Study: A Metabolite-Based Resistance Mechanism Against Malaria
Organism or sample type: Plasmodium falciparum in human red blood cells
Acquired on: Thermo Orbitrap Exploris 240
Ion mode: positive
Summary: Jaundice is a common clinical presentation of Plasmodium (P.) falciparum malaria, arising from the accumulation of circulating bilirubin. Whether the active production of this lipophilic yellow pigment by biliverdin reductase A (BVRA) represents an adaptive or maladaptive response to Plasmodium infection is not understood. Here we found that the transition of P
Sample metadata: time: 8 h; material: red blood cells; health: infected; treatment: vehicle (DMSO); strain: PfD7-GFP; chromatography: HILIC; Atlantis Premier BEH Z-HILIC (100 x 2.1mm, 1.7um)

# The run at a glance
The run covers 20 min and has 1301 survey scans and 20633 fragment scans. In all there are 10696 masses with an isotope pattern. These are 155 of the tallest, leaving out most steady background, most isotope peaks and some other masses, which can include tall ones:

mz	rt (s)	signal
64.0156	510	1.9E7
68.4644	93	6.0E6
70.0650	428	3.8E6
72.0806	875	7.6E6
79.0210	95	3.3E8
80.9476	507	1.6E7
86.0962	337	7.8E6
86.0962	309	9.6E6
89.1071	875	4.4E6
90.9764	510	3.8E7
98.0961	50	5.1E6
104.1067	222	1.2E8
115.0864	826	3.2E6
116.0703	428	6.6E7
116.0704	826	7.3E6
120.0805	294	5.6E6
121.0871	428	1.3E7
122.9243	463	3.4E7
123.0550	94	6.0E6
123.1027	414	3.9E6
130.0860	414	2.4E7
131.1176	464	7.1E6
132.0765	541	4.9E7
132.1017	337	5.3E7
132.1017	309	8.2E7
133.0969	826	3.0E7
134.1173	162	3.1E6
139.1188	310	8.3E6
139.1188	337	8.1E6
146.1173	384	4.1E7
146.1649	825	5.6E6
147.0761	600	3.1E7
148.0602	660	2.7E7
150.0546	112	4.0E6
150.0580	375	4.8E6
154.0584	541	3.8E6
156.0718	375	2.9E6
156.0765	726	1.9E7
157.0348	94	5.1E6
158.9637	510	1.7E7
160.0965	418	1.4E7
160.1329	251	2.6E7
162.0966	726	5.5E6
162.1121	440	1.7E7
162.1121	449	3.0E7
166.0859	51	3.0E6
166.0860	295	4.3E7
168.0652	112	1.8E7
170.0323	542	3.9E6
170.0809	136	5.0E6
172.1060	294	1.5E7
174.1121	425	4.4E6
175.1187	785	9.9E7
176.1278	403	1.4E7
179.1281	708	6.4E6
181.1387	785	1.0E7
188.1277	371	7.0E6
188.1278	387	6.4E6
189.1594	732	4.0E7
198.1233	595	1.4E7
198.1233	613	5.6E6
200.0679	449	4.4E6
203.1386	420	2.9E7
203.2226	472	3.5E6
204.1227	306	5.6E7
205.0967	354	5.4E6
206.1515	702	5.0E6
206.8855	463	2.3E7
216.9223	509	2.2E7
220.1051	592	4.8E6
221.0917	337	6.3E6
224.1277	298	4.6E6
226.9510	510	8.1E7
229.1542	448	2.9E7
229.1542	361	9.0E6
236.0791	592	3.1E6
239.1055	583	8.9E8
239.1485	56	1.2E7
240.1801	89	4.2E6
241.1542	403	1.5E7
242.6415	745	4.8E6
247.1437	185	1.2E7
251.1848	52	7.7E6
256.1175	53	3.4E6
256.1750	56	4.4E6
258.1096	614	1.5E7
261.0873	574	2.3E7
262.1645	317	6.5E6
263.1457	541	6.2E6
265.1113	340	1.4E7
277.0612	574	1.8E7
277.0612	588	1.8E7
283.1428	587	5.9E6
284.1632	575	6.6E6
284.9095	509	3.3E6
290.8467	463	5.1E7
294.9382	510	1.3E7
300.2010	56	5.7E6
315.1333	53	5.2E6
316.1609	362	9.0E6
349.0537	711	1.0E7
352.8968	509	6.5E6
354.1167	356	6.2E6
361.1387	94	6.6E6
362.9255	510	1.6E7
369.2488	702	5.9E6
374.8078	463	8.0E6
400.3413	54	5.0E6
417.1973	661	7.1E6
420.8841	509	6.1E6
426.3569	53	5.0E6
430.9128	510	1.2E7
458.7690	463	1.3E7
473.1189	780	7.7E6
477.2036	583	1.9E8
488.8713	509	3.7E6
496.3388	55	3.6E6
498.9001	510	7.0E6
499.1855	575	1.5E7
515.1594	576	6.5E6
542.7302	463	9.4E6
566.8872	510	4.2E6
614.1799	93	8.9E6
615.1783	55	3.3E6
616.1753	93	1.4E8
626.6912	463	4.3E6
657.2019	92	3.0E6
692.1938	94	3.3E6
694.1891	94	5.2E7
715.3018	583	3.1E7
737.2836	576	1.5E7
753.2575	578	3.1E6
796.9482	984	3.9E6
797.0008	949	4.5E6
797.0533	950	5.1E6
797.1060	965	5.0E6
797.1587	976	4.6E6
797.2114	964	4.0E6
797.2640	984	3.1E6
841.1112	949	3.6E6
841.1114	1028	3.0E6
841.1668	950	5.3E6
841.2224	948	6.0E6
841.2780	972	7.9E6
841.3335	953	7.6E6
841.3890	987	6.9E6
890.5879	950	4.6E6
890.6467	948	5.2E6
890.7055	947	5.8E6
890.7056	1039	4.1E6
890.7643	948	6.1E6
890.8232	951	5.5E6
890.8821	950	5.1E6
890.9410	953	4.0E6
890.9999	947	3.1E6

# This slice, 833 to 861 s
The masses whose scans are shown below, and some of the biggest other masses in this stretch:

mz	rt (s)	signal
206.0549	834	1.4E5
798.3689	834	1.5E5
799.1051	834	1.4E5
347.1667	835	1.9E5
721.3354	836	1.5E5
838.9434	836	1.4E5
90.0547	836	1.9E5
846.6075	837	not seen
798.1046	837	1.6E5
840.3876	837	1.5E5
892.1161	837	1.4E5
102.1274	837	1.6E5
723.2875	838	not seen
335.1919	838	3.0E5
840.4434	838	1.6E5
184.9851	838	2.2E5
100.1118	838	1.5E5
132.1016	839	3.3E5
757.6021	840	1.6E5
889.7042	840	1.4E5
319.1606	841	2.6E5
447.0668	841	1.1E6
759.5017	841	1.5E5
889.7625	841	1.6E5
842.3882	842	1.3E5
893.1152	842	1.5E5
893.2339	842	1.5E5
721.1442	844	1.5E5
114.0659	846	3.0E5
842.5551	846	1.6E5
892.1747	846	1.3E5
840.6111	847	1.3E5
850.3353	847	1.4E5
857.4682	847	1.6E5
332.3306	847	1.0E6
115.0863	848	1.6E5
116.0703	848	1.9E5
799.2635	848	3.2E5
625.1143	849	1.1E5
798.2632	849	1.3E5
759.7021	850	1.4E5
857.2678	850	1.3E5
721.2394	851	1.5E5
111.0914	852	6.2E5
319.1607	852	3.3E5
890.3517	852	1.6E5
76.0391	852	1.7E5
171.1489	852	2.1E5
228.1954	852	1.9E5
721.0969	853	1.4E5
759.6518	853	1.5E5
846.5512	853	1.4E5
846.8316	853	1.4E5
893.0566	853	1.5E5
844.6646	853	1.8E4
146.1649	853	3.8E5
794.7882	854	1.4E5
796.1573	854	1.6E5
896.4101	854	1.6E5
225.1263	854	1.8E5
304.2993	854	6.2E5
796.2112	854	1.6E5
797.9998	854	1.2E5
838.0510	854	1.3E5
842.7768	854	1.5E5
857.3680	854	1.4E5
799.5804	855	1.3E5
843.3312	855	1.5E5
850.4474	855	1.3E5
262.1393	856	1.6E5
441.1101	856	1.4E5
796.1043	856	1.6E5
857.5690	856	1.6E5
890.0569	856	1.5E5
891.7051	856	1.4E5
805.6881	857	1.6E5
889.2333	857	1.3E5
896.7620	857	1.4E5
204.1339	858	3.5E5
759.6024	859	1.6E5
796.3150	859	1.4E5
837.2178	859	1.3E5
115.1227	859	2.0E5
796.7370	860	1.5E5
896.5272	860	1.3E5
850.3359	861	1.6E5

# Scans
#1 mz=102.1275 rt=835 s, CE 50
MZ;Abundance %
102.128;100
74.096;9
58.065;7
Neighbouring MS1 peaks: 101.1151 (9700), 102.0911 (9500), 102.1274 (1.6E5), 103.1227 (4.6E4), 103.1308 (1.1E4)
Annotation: C6H16N+; most likely C6H15N as [M+H]+. No structure assigned. Likely class: Organonitrogen compounds.
Fragment ions:
- 102.128 C6H16N+ (precursor)
- 74.096 C4H12N+ (C2H4 lost)
- 58.065 C3H8N+ (C3H8 lost)
Ranked candidates for C6H15N [M+H]+:
- Triethylamine, CCN(CC)CC 0.49
- something else 0.51

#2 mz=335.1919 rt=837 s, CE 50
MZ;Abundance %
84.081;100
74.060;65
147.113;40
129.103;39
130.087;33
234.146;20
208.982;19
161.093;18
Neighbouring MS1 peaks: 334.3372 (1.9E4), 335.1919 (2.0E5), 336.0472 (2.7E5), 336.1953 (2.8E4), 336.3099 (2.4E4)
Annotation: C13H27N4O6+; most likely C13H26N4O6 as [M+H]+. No structure assigned. Likely class: Polypeptides.
Fragment ions:
- 161.093 C6H13N2O3+ (C7H14N2O3 lost)
- 147.113 C6H15N2O2+ (C7H12N2O4 lost)
- 130.087 C6H12NO2+
- 129.103 C6H13N2O+
- 84.081 C5H10N+
- 74.060 C3H8NO+
Ranked candidates for C13H26N4O6 [M+H]+:
- Thr-Ser-Lys, CC(O)C(N)C(=O)NC(CO)C(=O)NC(CCCCN)C(=O)O 0.46
- something else 0.54

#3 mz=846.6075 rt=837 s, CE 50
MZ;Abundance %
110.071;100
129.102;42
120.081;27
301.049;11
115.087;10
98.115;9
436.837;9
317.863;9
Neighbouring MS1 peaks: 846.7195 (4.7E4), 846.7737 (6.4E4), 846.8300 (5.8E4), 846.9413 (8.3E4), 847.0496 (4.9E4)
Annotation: By mass alone: 129.102 C6H13N2O+, 120.081 C8H10N+, 110.071 C5H8N3+. Commonly read as 120.081 (phenylalanine immonium), 110.071 (histidine immonium), though other structures fit. No confident formula. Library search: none.

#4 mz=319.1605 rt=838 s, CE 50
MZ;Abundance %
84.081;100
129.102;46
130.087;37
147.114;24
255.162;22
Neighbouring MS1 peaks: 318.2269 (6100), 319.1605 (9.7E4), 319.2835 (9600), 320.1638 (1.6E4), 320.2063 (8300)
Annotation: C12H23N4O6+; most likely C12H22N4O6 as [M+H]+. No structure assigned.
Fragment ions:
- 130.087 C6H12NO2+ (C6H11N3O4 lost)
- 129.102 C6H13N2O+ (C6H10N2O5 lost)
- 84.081 C5H10N+
Ranked candidates for C12H22N4O6 [M+H]+:
- aspartylglycyllysine, NCCCCC(NC(=O)CNC(=O)C(N)CC(=O)O)C(=O)O 0.12
- glycylaspartyllysine, NCCCCC(NC(=O)C(CC(=O)O)NC(=O)CN)C(=O)O 0.11
- something else 0.77

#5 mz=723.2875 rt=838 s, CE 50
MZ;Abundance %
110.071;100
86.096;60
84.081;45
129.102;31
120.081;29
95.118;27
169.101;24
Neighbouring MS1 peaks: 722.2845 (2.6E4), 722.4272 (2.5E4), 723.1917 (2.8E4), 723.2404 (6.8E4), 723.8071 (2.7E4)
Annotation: By mass alone: 169.101 C13H13+, 129.102 C6H13N2O+, 120.081 C8H10N+, 110.071 C5H8N3+, 86.096 C5H12N+, 84.081 C5H10N+. Commonly read as 120.081 (phenylalanine immonium), 110.071 (histidine immonium), 86.096 (leucine or isoleucine immonium), though other structures fit. No confident formula. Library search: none.

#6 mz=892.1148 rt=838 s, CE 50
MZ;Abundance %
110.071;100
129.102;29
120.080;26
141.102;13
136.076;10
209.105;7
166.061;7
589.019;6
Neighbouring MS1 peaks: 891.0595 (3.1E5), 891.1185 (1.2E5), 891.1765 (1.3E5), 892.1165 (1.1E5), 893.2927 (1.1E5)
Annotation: By mass alone: 141.102 C7H13N2O+, 136.076 C8H10NO+, 129.102 C6H13N2O+, 120.080 C8H10N+, 110.071 C5H8N3+. Commonly read as 120.080 (phenylalanine immonium), 110.071 (histidine immonium), though other structures fit. No confident formula. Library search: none. The spectrum may be mixed.

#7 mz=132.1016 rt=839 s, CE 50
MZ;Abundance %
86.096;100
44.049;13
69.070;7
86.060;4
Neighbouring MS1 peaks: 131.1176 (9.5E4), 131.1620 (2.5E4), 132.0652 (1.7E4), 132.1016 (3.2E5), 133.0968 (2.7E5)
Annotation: [M+H]+ of C6H13NO2; probably Leucine, CC(C)CC(N)C(=O)O or a near isomer. Likely class: Carboxylic acids and derivatives.
Fragment ions:
- 86.096 C5H12N+ (CH2O2 lost)
- 86.060 C4H8NO+ (C2H6O lost)
- 69.070 C5H9+ (CH5NO2 lost)
- 44.049 C2H6N+ (C4H8O2 lost)

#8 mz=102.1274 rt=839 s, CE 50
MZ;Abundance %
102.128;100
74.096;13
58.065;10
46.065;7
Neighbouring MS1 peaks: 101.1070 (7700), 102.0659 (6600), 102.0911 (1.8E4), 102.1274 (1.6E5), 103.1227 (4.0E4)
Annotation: [M+H]+ of C6H15N, probably Triethylamine, CCN(CC)CC. Likely class: Organonitrogen compounds.
Fragment ions:
- 102.128 C6H16N+ (precursor)
- 74.096 C4H12N+ (C2H4 lost)
- 58.065 C3H8N+ (C3H8 lost)
- 46.065 C2H8N+ (C4H8 lost)
Ranked candidates for C6H15N [M+H]+:
- Triethylamine, CCN(CC)CC 0.71
- something else 0.29

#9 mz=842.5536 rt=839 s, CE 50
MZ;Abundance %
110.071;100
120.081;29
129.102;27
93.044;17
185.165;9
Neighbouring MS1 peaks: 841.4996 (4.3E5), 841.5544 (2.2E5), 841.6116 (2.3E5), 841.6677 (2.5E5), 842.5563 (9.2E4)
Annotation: By mass alone: 129.102 C6H13N2O+, 120.081 C8H10N+, 110.071 C5H8N3+, 93.044 C5H5N2+. Commonly read as 120.081 (phenylalanine immonium), 110.071 (histidine immonium), though other structures fit. No confident formula. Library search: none. The spectrum may be mixed.

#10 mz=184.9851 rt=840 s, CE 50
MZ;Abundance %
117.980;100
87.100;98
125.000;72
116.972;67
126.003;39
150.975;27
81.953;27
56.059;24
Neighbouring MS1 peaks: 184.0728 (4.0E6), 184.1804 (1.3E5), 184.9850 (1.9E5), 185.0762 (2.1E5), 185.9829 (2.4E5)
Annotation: Reads as inorganic or metal-containing ion. This scan alone may not settle the call. The spectrum may be mixed.

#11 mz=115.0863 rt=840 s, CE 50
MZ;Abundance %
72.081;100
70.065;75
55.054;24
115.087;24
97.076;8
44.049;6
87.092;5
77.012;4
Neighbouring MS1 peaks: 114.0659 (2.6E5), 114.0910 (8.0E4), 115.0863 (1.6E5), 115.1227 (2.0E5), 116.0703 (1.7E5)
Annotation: C5H11N2O+; most likely C5H10N2O as [M+H]+. No structure assigned. Likely class: Carboxylic acids and derivatives. The spectrum may be mixed.
Fragment ions:
- 115.087 C5H11N2O+ (precursor)
- 97.076 C5H9N2+ (H2O lost)
- 87.092 C4H11N2+ (CO lost)
- 72.081 C4H10N+ (HNCO lost)
- 70.065 C4H8N+ (CH3NO lost)
- 55.054 C4H7+ (CH4N2O lost)
- 44.049 C2H6N+ (C3H5NO lost)
Ranked candidates:
- 3-aminopiperidin-2-one, NC1CCCNC1=O as [M+H]+ 0.46
- Ornithine, NCCCC(N)C(=O)O as [M+H-H2O]+ 0.18
- something else 0.36

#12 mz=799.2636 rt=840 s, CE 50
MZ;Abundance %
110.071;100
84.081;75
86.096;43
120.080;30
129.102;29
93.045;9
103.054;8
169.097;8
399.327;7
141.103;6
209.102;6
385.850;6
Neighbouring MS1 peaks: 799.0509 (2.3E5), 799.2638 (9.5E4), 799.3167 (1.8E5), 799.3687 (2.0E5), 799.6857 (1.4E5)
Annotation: By mass alone: 169.097 C8H13N2O2+, 141.103 C7H13N2O+, 129.102 C6H13N2O+, 120.080 C8H10N+, 110.071 C5H8N3+, 103.054 C8H7+, 93.045 C5H5N2+, 86.096 C5H12N+, 84.081 C5H10N+. Commonly read as 120.080 (phenylalanine immonium), 110.071 (histidine immonium), 86.096 (leucine or isoleucine immonium), though other structures fit. No confident formula. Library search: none. The spectrum may be mixed.

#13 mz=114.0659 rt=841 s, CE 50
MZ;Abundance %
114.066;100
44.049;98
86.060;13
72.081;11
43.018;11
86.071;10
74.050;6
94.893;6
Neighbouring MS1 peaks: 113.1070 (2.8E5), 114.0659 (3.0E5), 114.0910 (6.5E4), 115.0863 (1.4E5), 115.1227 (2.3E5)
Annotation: [M+H]+ of C4H7N3O, probably Creatinine, CN1CC(=O)NC1=N. Likely class: Carboxylic acids and derivatives.
Fragment ions:
- 114.066 C4H8N3O+ (precursor)
- 86.071 C3H8N3+ (CO lost)
- 44.049 C2H6N+ (C2H2N2O lost)
- 43.018 C2H3O+ (C2H5N3 lost)
Ranked candidates for C4H7N3O [M+H]+:
- Creatinine, CN1CC(=O)NC1=N 0.87
- something else 0.13

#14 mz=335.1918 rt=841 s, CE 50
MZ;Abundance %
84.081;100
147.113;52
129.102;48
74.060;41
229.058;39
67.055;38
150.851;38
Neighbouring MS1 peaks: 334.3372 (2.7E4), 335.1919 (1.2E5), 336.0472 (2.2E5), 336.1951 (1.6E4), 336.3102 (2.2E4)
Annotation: Ion formula probably C13H27N4O6+.
Fragment ions:
- 147.113 C6H15N2O2+ (C7H12N2O4 lost)
- 129.102 C6H13N2O+
- 84.081 C5H10N+
- 74.060 C3H8NO+
Ranked candidates for C13H26N4O6 [M+H]+:
- Thr-Ser-Lys, CC(O)C(N)C(=O)NC(CO)C(=O)NC(CCCCN)C(=O)O 0.26
- serylthreonyllysine, CC(O)C(NC(=O)C(N)CO)C(=O)NC(CCCCN)C(=O)O 0.06
- Thr-Lys-Ser, CC(O)C(N)C(=O)NC(CCCCN)C(=O)NC(CO)C(=O)O 0.04
- Lys-Thr-Ser, CC(O)C(NC(=O)C(N)CCCCN)C(=O)NC(CO)C(=O)O 0.04
- Lys-Ser-Thr, CC(O)C(NC(=O)C(CO)NC(=O)C(N)CCCCN)C(=O)O 0.04
- something else 0.56

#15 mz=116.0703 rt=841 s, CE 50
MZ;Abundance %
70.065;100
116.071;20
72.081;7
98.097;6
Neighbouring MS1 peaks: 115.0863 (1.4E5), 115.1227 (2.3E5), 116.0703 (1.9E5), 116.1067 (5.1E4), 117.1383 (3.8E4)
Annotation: C5H10NO2+; most likely C5H9NO2 as [M+H]+. No structure assigned. Likely class: Carboxylic acids and derivatives.
Fragment ions:
- 116.071 C5H10NO2+ (precursor)
- 72.081 C4H10N+ (CO2 lost)
- 70.065 C4H8N+ (CH2O2 lost)
Ranked candidates for C5H9NO2 [M+H]+:
- Proline, O=C(O)C1CCCN1 0.37
- Allylglycine, C=CCC(N)C(=O)O 0.04
- something else 0.59

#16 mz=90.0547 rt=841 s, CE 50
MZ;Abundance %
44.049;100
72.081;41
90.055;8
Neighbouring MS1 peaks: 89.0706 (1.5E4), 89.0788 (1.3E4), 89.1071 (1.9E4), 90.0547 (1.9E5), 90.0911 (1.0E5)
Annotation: [M+H]+ of C3H7NO2; best candidate, uncertain: Alanine, CC(N)C(=O)O. Likely class: Carboxylic acids and derivatives.
Fragment ions:
- 90.055 C3H8NO2+ (precursor)
- 44.049 C2H6N+ (CH2O2 lost)
Ranked candidates for C3H7NO2 [M+H]+:
- Alanine, CC(N)C(=O)O 0.51
- Sarcosine, CNCC(=O)O 0.13
- something else 0.36

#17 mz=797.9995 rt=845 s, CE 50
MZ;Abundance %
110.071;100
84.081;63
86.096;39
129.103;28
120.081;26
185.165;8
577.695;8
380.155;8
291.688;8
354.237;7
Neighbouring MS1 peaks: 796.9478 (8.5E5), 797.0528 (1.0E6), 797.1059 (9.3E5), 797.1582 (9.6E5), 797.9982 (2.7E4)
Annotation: By mass alone: 129.103 C6H13N2O+, 120.081 C8H10N+, 110.071 C5H8N3+, 86.096 C5H12N+, 84.081 C5H10N+. Commonly read as 120.081 (phenylalanine immonium), 110.071 (histidine immonium), 86.096 (leucine or isoleucine immonium), though other structures fit. No confident formula. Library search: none. The spectrum may be mixed.

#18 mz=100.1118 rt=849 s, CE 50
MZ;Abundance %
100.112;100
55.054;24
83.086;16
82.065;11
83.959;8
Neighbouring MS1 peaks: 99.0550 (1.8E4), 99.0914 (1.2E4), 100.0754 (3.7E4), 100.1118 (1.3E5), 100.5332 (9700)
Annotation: Ion formula C6H14N+; adduct and structure open.
Fragment ions:
- 100.112 C6H14N+ (precursor)
- 83.086 C6H11+ (NH3 lost)
- 55.054 C4H7+ (C2H7N lost)

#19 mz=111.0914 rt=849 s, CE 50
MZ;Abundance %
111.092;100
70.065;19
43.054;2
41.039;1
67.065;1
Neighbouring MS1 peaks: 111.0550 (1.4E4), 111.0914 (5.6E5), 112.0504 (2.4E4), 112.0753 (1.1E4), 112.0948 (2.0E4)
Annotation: Ion formula C6H11N2+; adduct and structure open.
Fragment ions:
- 111.092 C6H11N2+ (precursor)
- 70.065 C4H8N+ (C2H3N lost)
- 43.054 C3H7+ (C3H4N2 lost)
- 41.039 C3H5+ (C3H6N2 lost)

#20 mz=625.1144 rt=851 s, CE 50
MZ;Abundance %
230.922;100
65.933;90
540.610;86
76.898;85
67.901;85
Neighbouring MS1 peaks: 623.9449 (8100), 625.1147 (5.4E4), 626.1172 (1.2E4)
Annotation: Reads as inorganic or metal-containing ion.

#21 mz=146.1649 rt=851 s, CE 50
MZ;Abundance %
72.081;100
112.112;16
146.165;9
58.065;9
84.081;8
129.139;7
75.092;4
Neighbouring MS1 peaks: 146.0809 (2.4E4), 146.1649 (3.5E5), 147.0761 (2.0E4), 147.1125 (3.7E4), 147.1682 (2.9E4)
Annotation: [M+H]+ of spermidine (C7H19N3); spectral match. C(N)CCCNCCCN. (Organic nitrogen compounds > Organonitrogen compounds).
Fragment ions:
- 146.165 C7H20N3+ (precursor)
- 129.139 C7H17N2+ (NH3 lost)
- 75.092 C3H11N2+ (C4H9N lost)
- 72.081 C4H10N+ (*CCCCN)
- 58.065 C3H8N+ (C4H12N2 lost)

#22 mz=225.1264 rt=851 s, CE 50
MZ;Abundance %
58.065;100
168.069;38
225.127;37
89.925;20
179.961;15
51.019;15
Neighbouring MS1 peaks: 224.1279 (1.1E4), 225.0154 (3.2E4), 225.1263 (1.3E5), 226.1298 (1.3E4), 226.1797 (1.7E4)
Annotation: Ion formula C8H21N2O3S+; adduct and structure open.
Fragment ions:
- 225.127 C8H21N2O3S+ (precursor)
- 168.069 C5H14NO3S+ (C3H7N lost)
- 58.065 C3H8N+ (C5H13NO3S lost)

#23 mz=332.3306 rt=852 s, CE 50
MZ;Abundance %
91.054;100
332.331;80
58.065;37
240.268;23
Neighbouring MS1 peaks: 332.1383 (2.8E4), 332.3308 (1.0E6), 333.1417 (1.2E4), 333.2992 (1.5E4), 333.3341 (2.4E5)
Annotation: Ion formula C23H42N+; adduct and structure open. Likely class: Benzene and substituted derivatives.
Fragment ions:
- 332.331 C23H42N+ (precursor)
- 240.268 C16H34N+ (C7H8 lost)
- 91.054 C7H7+
- 58.065 C3H8N+

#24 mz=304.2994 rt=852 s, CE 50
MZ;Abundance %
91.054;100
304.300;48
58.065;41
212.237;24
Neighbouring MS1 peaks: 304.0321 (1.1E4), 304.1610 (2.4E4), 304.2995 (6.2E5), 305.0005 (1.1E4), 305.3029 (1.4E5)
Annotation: Ion formula C21H38N+; adduct and structure open. Likely class: Benzene and substituted derivatives.
Fragment ions:
- 304.300 C21H38N+ (precursor)
- 212.237 C14H30N+ (C7H8 lost)
- 91.054 C7H7+
- 58.065 C3H8N+

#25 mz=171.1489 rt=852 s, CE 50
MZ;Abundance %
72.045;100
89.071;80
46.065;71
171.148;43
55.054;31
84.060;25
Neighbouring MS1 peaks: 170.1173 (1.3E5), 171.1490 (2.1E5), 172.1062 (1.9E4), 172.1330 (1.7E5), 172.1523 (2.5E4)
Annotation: 3-Cyclohexyl-1,1-dimethylurea, CN(C)C(=O)NC1CCCCC1; C9H18N2O, [M+H]+. No standard was run. Likely class: Organic carbonic acids and derivatives.
Fragment ions:
- 171.148 C9H19N2O+ (precursor)
- 89.071 C3H9N2O+ (C6H10 lost)
- 72.045 C3H6NO+ (C6H13N lost)
- 55.054 C4H7+ (C5H12N2O lost)
- 46.065 C2H8N+ (C7H11NO lost)
Ranked candidates for C9H18N2O [M+H]+:
- 3-Cyclohexyl-1,1-dimethylurea, CN(C)C(=O)NC1CCCCC1 0.91
- something else 0.09

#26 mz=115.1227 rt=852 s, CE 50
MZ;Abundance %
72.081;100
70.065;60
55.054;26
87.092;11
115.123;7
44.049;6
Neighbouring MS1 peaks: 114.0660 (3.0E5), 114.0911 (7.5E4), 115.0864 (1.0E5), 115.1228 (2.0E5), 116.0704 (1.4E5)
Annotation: C6H15N2+; most likely C6H14N2 as [M+H]+. No structure assigned.
Fragment ions:
- 115.123 C6H15N2+ (precursor)
- 87.092 C4H11N2+ (C2H4 lost)
- 72.081 C4H10N+ (C2H5N lost)
- 70.065 C4H8N+ (C2H7N lost)
- 55.054 C4H7+ (C2H8N2 lost)
- 44.049 C2H6N+ (C4H9N lost)
Ranked candidates for C6H14N2 [M+H]+:
- 2,4,5-trimethylimidazolidine, CC1NC(C)C(C)N1 0.05
- 2-methyl-1,3-diazepane, CC1NCCCCN1 0.04
- N'-ethenylbutane-1,4-diamine, C=CNCCCCN 0.04
- 2-(aziridin-1-yl)-2-methylpropan-1-amine, CC(C)(CN)N1CC1 0.03
- something else 0.84

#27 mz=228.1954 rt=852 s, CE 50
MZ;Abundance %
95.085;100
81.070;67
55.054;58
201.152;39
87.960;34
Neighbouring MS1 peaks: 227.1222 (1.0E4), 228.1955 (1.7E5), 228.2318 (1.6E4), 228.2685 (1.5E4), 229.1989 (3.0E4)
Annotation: Ion formula C13H26NO2+; adduct and structure open.
Fragment ions:
- 95.085 C7H11+ (C6H15NO2 lost)
- 81.070 C6H9+ (C7H17NO2 lost)
- 55.054 C4H7+ (C9H19NO2 lost)
Ranked candidates for C13H22O2 [M+NH4]+:
- Neryl propionate, CCC(=O)OCC=C(C)CCC=C(C)C 0.35
- something else 0.65

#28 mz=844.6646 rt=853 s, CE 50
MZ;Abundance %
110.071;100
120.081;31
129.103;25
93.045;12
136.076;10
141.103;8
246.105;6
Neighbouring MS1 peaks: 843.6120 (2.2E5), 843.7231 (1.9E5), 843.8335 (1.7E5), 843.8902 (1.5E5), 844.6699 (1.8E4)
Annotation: By mass alone: 141.103 C7H13N2O+, 136.076 C8H10NO+, 129.103 C6H13N2O+, 120.081 C8H10N+, 110.071 C5H8N3+, 93.045 C5H5N2+. Commonly read as 120.081 (phenylalanine immonium), 110.071 (histidine immonium), though other structures fit. No confident formula. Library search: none. The spectrum may be mixed.

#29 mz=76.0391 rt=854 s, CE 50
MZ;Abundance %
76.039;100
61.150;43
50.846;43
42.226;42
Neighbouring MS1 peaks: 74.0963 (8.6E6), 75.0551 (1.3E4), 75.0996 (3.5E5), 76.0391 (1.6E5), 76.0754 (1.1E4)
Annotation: Ion formula probably C2H6NO2+. This scan alone may not settle the call. Some main peaks are unassigned, so the spectrum may be mixed.

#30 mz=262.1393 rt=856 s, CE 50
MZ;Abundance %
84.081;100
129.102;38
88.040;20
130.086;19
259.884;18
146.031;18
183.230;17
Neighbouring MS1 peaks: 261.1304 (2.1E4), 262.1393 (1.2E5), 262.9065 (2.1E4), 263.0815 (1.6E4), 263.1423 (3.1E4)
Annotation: C10H20N3O5+; most likely C10H19N3O5 as [M+H]+. No structure assigned. Likely class: Carboxylic acids and derivatives.
Fragment ions:
- 130.086 C6H12NO2+ (C4H8N2O3 lost)
- 129.102 C6H13N2O+ (C4H7NO4 lost)
- 88.040 C3H6NO2+ (C7H14N2O3 lost)
- 84.081 C5H10N+ (C5H10N2O5 lost)
Ranked candidates for C10H19N3O5 [M+H]+:
- Alpha-Aspartyl-lysine, NCCCCC(NC(=O)C(N)CC(=O)O)C(=O)O 0.13
- something else 0.87

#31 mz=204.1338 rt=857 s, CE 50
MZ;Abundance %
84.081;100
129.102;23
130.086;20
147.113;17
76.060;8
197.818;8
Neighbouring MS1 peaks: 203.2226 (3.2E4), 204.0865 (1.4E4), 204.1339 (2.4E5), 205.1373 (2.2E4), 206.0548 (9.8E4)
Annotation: [M+H]+ of C8H17N3O3; a weak lead is GK dipeptide, NCCCCC(NC(=O)CN)C(=O)O or something close to it. Likely class: Carboxylic acids and derivatives.
Fragment ions:
- 147.113 C6H15N2O2+ (C2H3NO lost)
- 130.086 C6H12NO2+ (C2H6N2O lost)
- 129.102 C6H13N2O+ (C2H5NO2 lost)
- 84.081 C5H10N+ (C3H8N2O3 lost)

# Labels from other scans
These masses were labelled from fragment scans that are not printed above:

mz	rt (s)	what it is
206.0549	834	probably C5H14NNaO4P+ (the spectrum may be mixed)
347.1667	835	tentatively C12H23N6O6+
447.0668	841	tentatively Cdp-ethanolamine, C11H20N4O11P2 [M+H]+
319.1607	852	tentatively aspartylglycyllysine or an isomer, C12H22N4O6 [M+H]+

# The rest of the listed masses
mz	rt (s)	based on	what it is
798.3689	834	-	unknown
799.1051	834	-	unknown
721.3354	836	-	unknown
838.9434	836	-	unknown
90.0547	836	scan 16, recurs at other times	tentatively Alanine, C3H7NO2 [M+H]+ (perhaps background, or a peak's tail)
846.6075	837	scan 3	unknown
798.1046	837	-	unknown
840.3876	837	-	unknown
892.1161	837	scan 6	unknown
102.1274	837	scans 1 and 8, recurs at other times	likely Triethylamine, C6H15N [M+H]+, usually a lab contaminant (perhaps background, or a peak's tail)
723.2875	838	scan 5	unknown
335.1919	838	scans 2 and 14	probably C13H26N4O6 [M+H]+
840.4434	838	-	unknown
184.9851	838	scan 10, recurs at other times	probably an inorganic or metal-containing ion (perhaps background, or a peak's tail)
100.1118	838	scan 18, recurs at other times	C6H14N+ (perhaps background, or a peak's tail)
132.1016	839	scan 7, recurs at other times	likely Leucine or an isomer, C6H13NO2 [M+H]+ (perhaps background, or a peak's tail)
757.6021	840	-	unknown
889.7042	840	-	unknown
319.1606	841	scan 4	probably C12H22N4O6 [M+H]+
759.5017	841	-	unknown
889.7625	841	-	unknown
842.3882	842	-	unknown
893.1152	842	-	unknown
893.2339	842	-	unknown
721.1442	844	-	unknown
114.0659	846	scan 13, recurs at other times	likely Creatinine, C4H7N3O [M+H]+ (perhaps background, or a peak's tail)
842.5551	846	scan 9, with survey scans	probably an isotope peak of 840.5541
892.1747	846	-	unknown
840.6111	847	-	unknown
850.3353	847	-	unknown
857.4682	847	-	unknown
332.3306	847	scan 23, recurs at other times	C23H42N+ (perhaps background, or a peak's tail)
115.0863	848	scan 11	probably C5H10N2O [M+H]+ (the spectrum may be mixed)
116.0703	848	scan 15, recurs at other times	probably C5H9NO2 [M+H]+ (perhaps background, or a peak's tail)
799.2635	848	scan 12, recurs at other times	unknown (perhaps background, or a peak's tail)
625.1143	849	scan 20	probably an inorganic or metal-containing ion
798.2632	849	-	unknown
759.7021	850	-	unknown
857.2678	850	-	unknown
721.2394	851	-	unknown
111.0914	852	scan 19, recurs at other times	C6H11N2+ (perhaps background, or a peak's tail)
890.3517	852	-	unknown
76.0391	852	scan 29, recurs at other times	tentatively C2H6NO2+ (the spectrum may be mixed) (perhaps background, or a peak's tail)
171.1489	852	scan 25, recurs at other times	3-Cyclohexyl-1,1-dimethylurea, C9H18N2O [M+H]+ (perhaps background, or a peak's tail)
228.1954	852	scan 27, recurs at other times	C13H26NO2+ (perhaps background, or a peak's tail)
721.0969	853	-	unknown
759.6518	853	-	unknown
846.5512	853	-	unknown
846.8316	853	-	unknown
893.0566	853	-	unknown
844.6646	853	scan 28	unknown
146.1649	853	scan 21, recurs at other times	putatively spermidine, C7H19N3 [M+H]+ (perhaps background, or a peak's tail)
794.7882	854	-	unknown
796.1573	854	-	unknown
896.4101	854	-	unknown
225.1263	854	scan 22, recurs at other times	C8H21N2O3S+ (perhaps background, or a peak's tail)
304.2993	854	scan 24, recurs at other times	C21H38N+ (perhaps background, or a peak's tail)
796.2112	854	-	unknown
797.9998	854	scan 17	unknown
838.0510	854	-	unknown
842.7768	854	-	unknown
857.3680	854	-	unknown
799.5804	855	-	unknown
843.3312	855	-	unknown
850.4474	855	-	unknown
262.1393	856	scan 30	probably C10H19N3O5 [M+H]+
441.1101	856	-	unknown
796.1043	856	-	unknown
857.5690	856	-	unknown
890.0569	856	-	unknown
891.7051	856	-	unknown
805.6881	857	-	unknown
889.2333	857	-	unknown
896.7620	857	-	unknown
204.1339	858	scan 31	tentatively GK dipeptide or an isomer, C8H17N3O3 [M+H]+
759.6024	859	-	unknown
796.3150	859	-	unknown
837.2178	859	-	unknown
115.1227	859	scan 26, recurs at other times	probably C6H14N2 [M+H]+ (perhaps background, or a peak's tail)
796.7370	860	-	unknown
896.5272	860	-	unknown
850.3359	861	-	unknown